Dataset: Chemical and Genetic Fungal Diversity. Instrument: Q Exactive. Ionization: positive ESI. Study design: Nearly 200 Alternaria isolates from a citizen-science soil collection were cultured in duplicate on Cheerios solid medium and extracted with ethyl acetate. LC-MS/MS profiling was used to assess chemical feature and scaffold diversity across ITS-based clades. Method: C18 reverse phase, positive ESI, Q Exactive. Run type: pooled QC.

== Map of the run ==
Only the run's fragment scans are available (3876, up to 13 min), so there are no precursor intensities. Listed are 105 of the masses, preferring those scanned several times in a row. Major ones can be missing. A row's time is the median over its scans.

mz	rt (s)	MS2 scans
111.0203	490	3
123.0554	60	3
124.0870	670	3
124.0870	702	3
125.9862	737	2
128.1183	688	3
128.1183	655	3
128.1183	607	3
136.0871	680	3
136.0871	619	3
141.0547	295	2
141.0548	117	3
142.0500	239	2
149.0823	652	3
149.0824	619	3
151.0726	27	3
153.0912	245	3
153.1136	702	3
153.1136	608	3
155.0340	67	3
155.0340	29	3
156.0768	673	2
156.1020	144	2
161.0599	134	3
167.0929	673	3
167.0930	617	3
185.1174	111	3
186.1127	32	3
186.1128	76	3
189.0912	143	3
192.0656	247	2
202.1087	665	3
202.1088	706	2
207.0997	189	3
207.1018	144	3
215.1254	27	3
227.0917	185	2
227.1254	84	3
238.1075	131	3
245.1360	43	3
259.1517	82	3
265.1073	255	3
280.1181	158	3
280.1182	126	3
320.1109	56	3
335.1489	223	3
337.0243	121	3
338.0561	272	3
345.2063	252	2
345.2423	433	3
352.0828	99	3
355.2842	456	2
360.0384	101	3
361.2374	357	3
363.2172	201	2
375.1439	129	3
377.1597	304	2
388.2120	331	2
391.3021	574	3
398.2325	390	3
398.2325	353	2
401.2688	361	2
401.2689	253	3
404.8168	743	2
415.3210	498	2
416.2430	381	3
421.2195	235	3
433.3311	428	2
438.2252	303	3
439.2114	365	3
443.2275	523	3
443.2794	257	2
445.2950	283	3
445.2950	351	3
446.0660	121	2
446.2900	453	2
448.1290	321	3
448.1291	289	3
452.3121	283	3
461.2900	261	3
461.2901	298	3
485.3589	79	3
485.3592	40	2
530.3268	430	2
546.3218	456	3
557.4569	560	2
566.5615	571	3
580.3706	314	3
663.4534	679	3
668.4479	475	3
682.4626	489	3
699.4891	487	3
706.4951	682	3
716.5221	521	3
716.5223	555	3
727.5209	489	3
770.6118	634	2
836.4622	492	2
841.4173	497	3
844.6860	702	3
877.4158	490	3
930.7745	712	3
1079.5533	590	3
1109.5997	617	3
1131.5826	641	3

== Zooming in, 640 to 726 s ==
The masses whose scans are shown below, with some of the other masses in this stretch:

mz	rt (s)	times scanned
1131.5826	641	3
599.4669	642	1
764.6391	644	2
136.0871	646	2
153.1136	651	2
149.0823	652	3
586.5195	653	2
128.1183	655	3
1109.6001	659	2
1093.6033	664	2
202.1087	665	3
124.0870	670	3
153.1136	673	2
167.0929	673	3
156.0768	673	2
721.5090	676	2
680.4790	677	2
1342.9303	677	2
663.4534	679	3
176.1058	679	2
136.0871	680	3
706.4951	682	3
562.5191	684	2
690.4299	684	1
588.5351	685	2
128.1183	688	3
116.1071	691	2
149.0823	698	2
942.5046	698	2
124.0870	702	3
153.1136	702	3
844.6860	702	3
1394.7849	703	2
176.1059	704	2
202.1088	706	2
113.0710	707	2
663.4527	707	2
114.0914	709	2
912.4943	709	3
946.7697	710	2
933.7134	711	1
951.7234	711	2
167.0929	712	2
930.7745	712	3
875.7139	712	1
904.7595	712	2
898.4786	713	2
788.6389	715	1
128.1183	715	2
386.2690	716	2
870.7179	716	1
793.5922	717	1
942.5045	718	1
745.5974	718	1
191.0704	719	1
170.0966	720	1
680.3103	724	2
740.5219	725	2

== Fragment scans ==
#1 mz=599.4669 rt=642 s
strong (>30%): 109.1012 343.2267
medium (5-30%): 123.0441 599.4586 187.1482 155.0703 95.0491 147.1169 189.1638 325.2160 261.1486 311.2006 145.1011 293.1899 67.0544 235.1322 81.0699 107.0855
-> Ion formula probably C38H63O5+.
Assigned peaks:
67.0544 = C5H7+
81.0699 = C6H9+
95.0491 = C6H7O+
107.0855 = C8H11+
109.1012 = C8H13+
123.0441 = C7H7O2+
145.1011 = C11H13+
147.1169 = C11H15+
155.0703 = C8H11O3+
187.1482 = C14H19+
189.1638 = C14H21+
235.1322 = C14H19O3+
261.1486 = C16H21O3+
293.1899 = C21H25O+
311.2006 = C21H27O2+
325.2160 = C22H29O2+
343.2267 = C22H31O3+

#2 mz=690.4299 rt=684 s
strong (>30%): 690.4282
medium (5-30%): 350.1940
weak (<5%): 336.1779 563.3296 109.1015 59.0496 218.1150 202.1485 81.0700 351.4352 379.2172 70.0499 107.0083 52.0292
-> Enniatin A1, CCC(C)C1C(=O)OC(C(C)C)C(=O)N(C)C(C(C)CC)C(=O)OC(C(C)C)C(=O)N(C)C(C(C)C)C(=O)OC(C(C)C)C(=O)N1C or a close isomer (C35H61N3O9, [M+Na]+). Class: Peptidomimetics.
Assigned peaks:
59.0496 = C3H7O+
81.0700 = C6H9+
109.1015 = C8H13+
218.1150 = C11H17NNaO2+
350.1940 = C17H29NNaO5+
379.2172 = C27H27N2+
563.3296 = C28H48N2NaO8+
690.4282 = C35H61N3NaO9+ precursor
Possible structures for C35H61N3O9 [M+Na]+ (probability):
Enniatin A1, CCC(C)C1C(=O)OC(C(C)C)C(=O)N(C)C(C(C)CC)C(=O)OC(C(C)C)C(=O)N(C)C(C(C)C)C(=O)OC(C(C)C)C(=O)N1C, p=29%
CCC(C)C1C(=O)OC(C(C)C)C(=O)N(C)C(CC(C)C)C(=O)OC(C(C)C)C(=O)N(C)C(C(C)C)C(=O)OC(C(C)C)C(=O)N1C, p=13%
CCC(C)C1OC(=O)C(CC(C)C)N(C)C(=O)C(C(C)C)OC(=O)C(C(C)C)N(C)C(=O)C(C(C)C)OC(=O)C(C(C)C)N(C)C1=O, p=9%
CCC(C)C1OC(=O)C(C(C)C)N(C)C(=O)C(C(C)C)OC(=O)C(C(C)C)N(C)C(=O)C(C(C)C)OC(=O)C(CC(C)C)N(C)C1=O, p=9%
none of these, p=40%

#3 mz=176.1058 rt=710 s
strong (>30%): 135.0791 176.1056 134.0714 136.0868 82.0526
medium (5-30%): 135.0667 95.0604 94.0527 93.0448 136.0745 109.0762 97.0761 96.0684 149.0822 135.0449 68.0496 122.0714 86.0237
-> By mass alone: 149.0822 C7H9N4+, 136.0868 C7H10N3+, 135.0667 C6H7N4+, 134.0714 C7H8N3+, 122.0714 C6H8N3+, 109.0762 C6H9N2+, 68.0496 C4H6N+.

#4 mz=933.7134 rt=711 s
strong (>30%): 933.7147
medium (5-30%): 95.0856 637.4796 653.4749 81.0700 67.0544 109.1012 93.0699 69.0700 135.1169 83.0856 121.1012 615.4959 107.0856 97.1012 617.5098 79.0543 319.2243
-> Ion formula probably C57H98NaO8+.
Assigned peaks:
67.0544 = C5H7+
69.0700 = C5H9+
79.0543 = C6H7+
81.0700 = C6H9+
83.0856 = C6H11+
93.0699 = C7H9+
95.0856 = C7H11+
97.1012 = C7H13+
107.0856 = C8H11+
109.1012 = C8H13+
121.1012 = C9H13+
135.1169 = C10H15+
319.2243 = C18H32NaO3+
615.4959 = C37H68NaO5+
617.5098 = C37H70NaO5+
637.4796 = C39H66NaO5+
653.4749 = C39H66NaO6+
933.7147 = C57H98NaO8+ precursor

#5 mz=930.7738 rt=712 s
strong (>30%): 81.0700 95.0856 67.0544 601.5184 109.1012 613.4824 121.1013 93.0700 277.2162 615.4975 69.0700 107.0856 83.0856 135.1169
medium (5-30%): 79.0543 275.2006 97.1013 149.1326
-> Likely formula C57H100O8 ([M+NH4]+, ion C57H104NO8+).
Assigned peaks:
67.0544 = C5H7+
69.0700 = C5H9+
79.0543 = C6H7+
81.0700 = C6H9+
83.0856 = C6H11+
93.0700 = C7H9+
95.0856 = C7H11+
97.1013 = C7H13+
107.0856 = C8H11+
109.1012 = C8H13+
121.1013 = C9H13+
135.1169 = C10H15+
149.1326 = C11H17+
275.2006 = C18H27O2+
277.2162 = C18H29O2+
601.5184 = C39H69O4+
613.4824 = C39H65O5+
615.4975 = C39H67O5+

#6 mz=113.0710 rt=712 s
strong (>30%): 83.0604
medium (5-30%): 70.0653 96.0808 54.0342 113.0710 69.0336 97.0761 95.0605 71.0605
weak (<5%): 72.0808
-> Likely formula C5H8N2O ([M+H]+, ion C5H9N2O+).
Assigned peaks:
54.0342 = C3H4N+
69.0336 = C4H5O+
70.0653 = C4H8N+
71.0605 = C3H7N2+
83.0604 = C4H7N2+
95.0605 = C5H7N2+
113.0710 = C5H9N2O+ precursor

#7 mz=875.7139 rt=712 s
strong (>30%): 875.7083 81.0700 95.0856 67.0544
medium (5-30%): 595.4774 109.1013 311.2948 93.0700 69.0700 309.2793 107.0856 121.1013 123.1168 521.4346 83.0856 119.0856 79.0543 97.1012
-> By mass alone: 123.1168 C9H15+, 121.1013 C9H13+, 119.0856 C9H11+, 109.1013 C8H13+, 107.0856 C8H11+, 97.1012 C7H13+, 95.0856 C7H11+, 93.0700 C7H9+, 83.0856 C6H11+, 81.0700 C6H9+, 79.0543 C6H7+, 69.0700 C5H9+, 67.0544 C5H7+.

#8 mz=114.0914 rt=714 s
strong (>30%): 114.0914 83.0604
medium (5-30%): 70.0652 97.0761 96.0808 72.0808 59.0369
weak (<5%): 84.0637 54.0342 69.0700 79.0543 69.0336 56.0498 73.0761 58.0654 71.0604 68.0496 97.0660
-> Likely formula C6H11NO ([M+H]+, ion C6H12NO+).
Assigned peaks:
54.0342 = C3H4N+
56.0498 = C3H6N+
58.0654 = C3H8N+
68.0496 = C4H6N+
69.0336 = C4H5O+
69.0700 = C5H9+
70.0652 = C4H8N+
72.0808 = C4H10N+
79.0543 = C6H7+
96.0808 = C6H10N+
114.0914 = C6H12NO+ precursor
Possible structures for C6H11NO [M+H]+ (probability):
Caprolactam, OC1=NCCCCC1, p=41%
3-iminohexan-2-one, CCCC(=N)C(C)=O, p=4%
none of these, p=55%

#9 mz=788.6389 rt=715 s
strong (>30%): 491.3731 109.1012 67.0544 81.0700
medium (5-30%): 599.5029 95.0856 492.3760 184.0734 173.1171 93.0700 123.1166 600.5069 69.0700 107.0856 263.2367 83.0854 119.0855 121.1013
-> Likely formula C48H82O7 ([M+NH4]+, ion C48H86NO7+). Class: Glycerolipids.
Assigned peaks:
67.0544 = C5H7+
69.0700 = C5H9+
81.0700 = C6H9+
83.0854 = C6H11+
93.0700 = C7H9+
95.0856 = C7H11+
107.0856 = C8H11+
109.1012 = C8H13+
119.0855 = C9H11+
121.1013 = C9H13+
123.1166 = C9H15+
173.1171 = C9H17O3+
263.2367 = C18H31O+
491.3731 = C30H51O5+
599.5029 = C39H67O4+

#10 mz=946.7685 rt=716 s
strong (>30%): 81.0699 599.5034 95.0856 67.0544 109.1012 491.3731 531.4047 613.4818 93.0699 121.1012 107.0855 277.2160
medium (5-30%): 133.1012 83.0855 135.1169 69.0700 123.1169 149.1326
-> Ion formula probably C57H104NO9+.
Assigned peaks:
67.0544 = C5H7+
69.0700 = C5H9+
81.0699 = C6H9+
83.0855 = C6H11+
93.0699 = C7H9+
95.0856 = C7H11+
107.0855 = C8H11+
109.1012 = C8H13+
121.1012 = C9H13+
123.1169 = C9H15+
133.1012 = C10H13+
135.1169 = C10H15+
149.1326 = C11H17+
277.2160 = C18H29O2+
491.3731 = C30H51O5+
531.4047 = C33H55O5+
599.5034 = C39H67O4+
613.4818 = C39H65O5+

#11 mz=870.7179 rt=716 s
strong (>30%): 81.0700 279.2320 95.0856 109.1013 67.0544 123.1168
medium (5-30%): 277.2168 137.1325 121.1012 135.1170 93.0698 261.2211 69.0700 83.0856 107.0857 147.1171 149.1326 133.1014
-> By mass alone: 149.1326 C11H17+, 147.1171 C11H15+, 137.1325 C10H17+, 135.1170 C10H15+, 133.1014 C10H13+, 123.1168 C9H15+, 121.1012 C9H13+, 109.1013 C8H13+, 107.0857 C8H11+, 95.0856 C7H11+, 93.0698 C7H9+, 83.0856 C6H11+, 81.0700 C6H9+, 69.0700 C5H9+, 67.0544 C5H7+.

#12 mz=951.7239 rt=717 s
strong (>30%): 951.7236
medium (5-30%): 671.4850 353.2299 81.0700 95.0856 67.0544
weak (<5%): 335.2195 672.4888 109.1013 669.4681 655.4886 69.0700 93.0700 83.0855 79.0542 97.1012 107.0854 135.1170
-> Ion formula probably C57H100NaO9+.
Assigned peaks:
67.0544 = C5H7+
69.0700 = C5H9+
79.0542 = C6H7+
81.0700 = C6H9+
83.0855 = C6H11+
93.0700 = C7H9+
95.0856 = C7H11+
97.1012 = C7H13+
107.0854 = C8H11+
109.1013 = C8H13+
135.1170 = C10H15+
335.2195 = C18H32NaO4+
353.2299 = C18H34NaO5+
669.4681 = C39H66NaO7+
671.4850 = C39H68NaO7+
951.7236 = C57H100NaO9+ precursor

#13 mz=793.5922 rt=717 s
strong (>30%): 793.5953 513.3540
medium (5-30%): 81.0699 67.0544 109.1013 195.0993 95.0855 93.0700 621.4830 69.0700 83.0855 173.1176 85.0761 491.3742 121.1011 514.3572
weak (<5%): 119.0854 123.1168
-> Comes out with scan 9, and together they fit one molecule, C48H82O7, as [M+NH4]+ there and [M+Na]+ here. So this ion is probably C48H82NaO7+.
Assigned peaks:
67.0544 = C5H7+
69.0700 = C5H9+
81.0699 = C6H9+
83.0855 = C6H11+
93.0700 = C7H9+
95.0855 = C7H11+
109.1013 = C8H13+
119.0854 = C9H11+
121.1011 = C9H13+
123.1168 = C9H15+
173.1176 = C9H17O3+
195.0993 = C9H16NaO3+
491.3742 = C30H51O5+
513.3540 = C30H50NaO5+
793.5953 = C48H82NaO7+ precursor

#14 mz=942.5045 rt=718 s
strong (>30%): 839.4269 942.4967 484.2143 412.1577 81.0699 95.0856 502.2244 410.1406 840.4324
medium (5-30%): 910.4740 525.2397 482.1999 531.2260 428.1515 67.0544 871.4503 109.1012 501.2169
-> By mass alone: 109.1012 C8H13+, 95.0856 C7H11+, 81.0699 C6H9+, 67.0544 C5H7+.

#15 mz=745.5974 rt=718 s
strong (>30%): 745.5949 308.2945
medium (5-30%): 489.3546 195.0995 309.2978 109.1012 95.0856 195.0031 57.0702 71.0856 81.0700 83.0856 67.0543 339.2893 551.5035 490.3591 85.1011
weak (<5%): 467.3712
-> Likely formula C44H82O7 ([M+Na]+, ion C44H82NaO7+). This ion alone may not settle the call.
Assigned peaks:
57.0702 = C4H9+
67.0543 = C5H7+
71.0856 = C5H11+
81.0700 = C6H9+
83.0856 = C6H11+
85.1011 = C6H13+
95.0856 = C7H11+
109.1012 = C8H13+
195.0995 = C9H16NaO3+
339.2893 = C21H39O3+
467.3712 = C26H52NaO5+
489.3546 = C28H50NaO5+
551.5035 = C35H67O4+
745.5949 = C44H82NaO7+ precursor

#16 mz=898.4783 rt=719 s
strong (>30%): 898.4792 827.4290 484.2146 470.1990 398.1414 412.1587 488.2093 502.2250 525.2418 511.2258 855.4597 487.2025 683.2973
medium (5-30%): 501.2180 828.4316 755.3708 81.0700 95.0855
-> By mass alone: 95.0855 C7H11+, 81.0700 C6H9+.

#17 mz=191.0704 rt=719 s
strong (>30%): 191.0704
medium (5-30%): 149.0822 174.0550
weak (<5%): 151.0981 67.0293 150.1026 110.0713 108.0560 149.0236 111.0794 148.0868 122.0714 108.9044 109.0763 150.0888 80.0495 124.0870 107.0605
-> Ion formula probably C11H11O3+. This ion alone may not settle the call.

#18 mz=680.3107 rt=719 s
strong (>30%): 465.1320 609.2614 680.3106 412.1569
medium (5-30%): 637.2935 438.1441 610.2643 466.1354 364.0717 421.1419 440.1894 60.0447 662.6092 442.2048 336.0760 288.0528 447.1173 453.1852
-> By mass alone: 60.0447 C2H6NO+.

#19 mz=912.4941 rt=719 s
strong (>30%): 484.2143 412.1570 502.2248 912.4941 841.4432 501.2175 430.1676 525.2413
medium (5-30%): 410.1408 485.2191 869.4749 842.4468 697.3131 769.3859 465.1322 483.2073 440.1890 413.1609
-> Not annotated.

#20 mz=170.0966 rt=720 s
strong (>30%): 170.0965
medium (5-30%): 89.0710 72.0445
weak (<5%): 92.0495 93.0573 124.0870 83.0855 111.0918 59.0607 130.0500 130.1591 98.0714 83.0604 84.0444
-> Ion formula probably C12H12N+.

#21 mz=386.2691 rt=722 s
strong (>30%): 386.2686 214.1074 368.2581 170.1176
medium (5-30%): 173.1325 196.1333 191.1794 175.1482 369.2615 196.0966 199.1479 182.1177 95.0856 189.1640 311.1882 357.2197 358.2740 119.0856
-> Likely formula C24H35NO3 ([M+H]+, ion C24H36NO3+).
Assigned peaks:
95.0856 = C7H11+
119.0856 = C9H11+
170.1176 = C9H16NO2+
173.1325 = C13H17+
175.1482 = C13H19+
182.1177 = C10H16NO2+
189.1640 = C14H21+
191.1794 = C14H23+
196.0966 = C10H14NO3+
196.1333 = C11H18NO2+
199.1479 = C15H19+
358.2740 = C23H36NO2+
368.2581 = C24H34NO2+
386.2686 = C24H36NO3+ precursor

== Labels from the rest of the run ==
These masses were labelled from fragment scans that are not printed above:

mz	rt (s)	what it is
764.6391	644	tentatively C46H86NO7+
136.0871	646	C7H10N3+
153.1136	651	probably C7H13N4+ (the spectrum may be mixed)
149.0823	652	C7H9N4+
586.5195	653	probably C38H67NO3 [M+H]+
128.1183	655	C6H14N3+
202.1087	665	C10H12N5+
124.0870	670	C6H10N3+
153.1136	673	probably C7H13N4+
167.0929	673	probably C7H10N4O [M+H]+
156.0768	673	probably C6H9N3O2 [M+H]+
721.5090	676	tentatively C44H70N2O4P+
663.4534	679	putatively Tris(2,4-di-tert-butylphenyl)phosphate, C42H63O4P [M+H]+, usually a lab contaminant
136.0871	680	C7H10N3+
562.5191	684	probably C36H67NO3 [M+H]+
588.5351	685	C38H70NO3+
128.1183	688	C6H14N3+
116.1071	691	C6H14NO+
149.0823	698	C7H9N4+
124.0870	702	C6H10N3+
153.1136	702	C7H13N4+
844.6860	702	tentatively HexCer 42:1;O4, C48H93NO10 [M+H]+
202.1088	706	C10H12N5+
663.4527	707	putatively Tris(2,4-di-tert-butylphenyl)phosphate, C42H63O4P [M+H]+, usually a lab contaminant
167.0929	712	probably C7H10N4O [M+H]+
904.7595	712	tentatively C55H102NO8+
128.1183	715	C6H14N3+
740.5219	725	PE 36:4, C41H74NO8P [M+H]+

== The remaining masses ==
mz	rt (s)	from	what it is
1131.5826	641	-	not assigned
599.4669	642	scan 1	tentatively C38H63O5+
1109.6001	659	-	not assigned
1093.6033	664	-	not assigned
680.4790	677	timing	probably [M+NH4]+ of the molecule that gives 663.4534 (putatively Tris(2,4-di-tert-butylphenyl)phosphate), usually a lab contaminant
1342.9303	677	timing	probably [2M+NH4]+ of the molecule that gives 663.4534 (putatively Tris(2,4-di-tert-butylphenyl)phosphate), usually a lab contaminant
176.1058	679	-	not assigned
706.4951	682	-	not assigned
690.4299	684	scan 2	Enniatin A1 or an isomer, C35H61N3O9 [M+Na]+
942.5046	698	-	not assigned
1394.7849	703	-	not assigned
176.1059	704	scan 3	not assigned
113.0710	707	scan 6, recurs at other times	probably C5H8N2O [M+H]+ (perhaps background, or a peak's tail)
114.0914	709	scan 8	probably C6H11NO [M+H]+
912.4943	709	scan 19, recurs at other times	not assigned (perhaps background, or a peak's tail)
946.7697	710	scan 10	tentatively C57H104NO9+
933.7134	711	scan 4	tentatively C57H98NaO8+
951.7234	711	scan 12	tentatively C57H100NaO9+
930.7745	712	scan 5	probably C57H100O8 [M+NH4]+
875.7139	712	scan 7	not assigned
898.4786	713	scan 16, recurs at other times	not assigned (perhaps background, or a peak's tail)
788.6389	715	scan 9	probably C48H82O7 [M+NH4]+
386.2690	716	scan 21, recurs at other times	probably C24H35NO3 [M+H]+ (perhaps background, or a peak's tail)
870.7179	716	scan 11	not assigned
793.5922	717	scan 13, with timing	probably [M+Na]+ of the molecule that gives 788.6389 (C48H82O7)
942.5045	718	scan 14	not assigned
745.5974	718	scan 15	probably C44H82O7 [M+Na]+
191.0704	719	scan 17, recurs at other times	tentatively C11H11O3+ (perhaps background, or a peak's tail)
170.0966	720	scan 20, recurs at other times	tentatively C12H12N+ (perhaps background, or a peak's tail)
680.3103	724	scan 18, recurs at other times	not assigned (perhaps background, or a peak's tail)

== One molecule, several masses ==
- At 679 s, 3 masses probably come from one molecule, putatively Tris(2,4-di-tert-butylphenyl)phosphate (C42H63O4P), usually a lab contaminant: 663.4534 [M+H]+, 680.4790 [M+NH4]+ and 1342.9303 [2M+NH4]+.
- At 715 s, 2 masses probably come from one molecule, C48H82O7: 788.6389 [M+NH4]+ and 793.5922 [M+Na]+.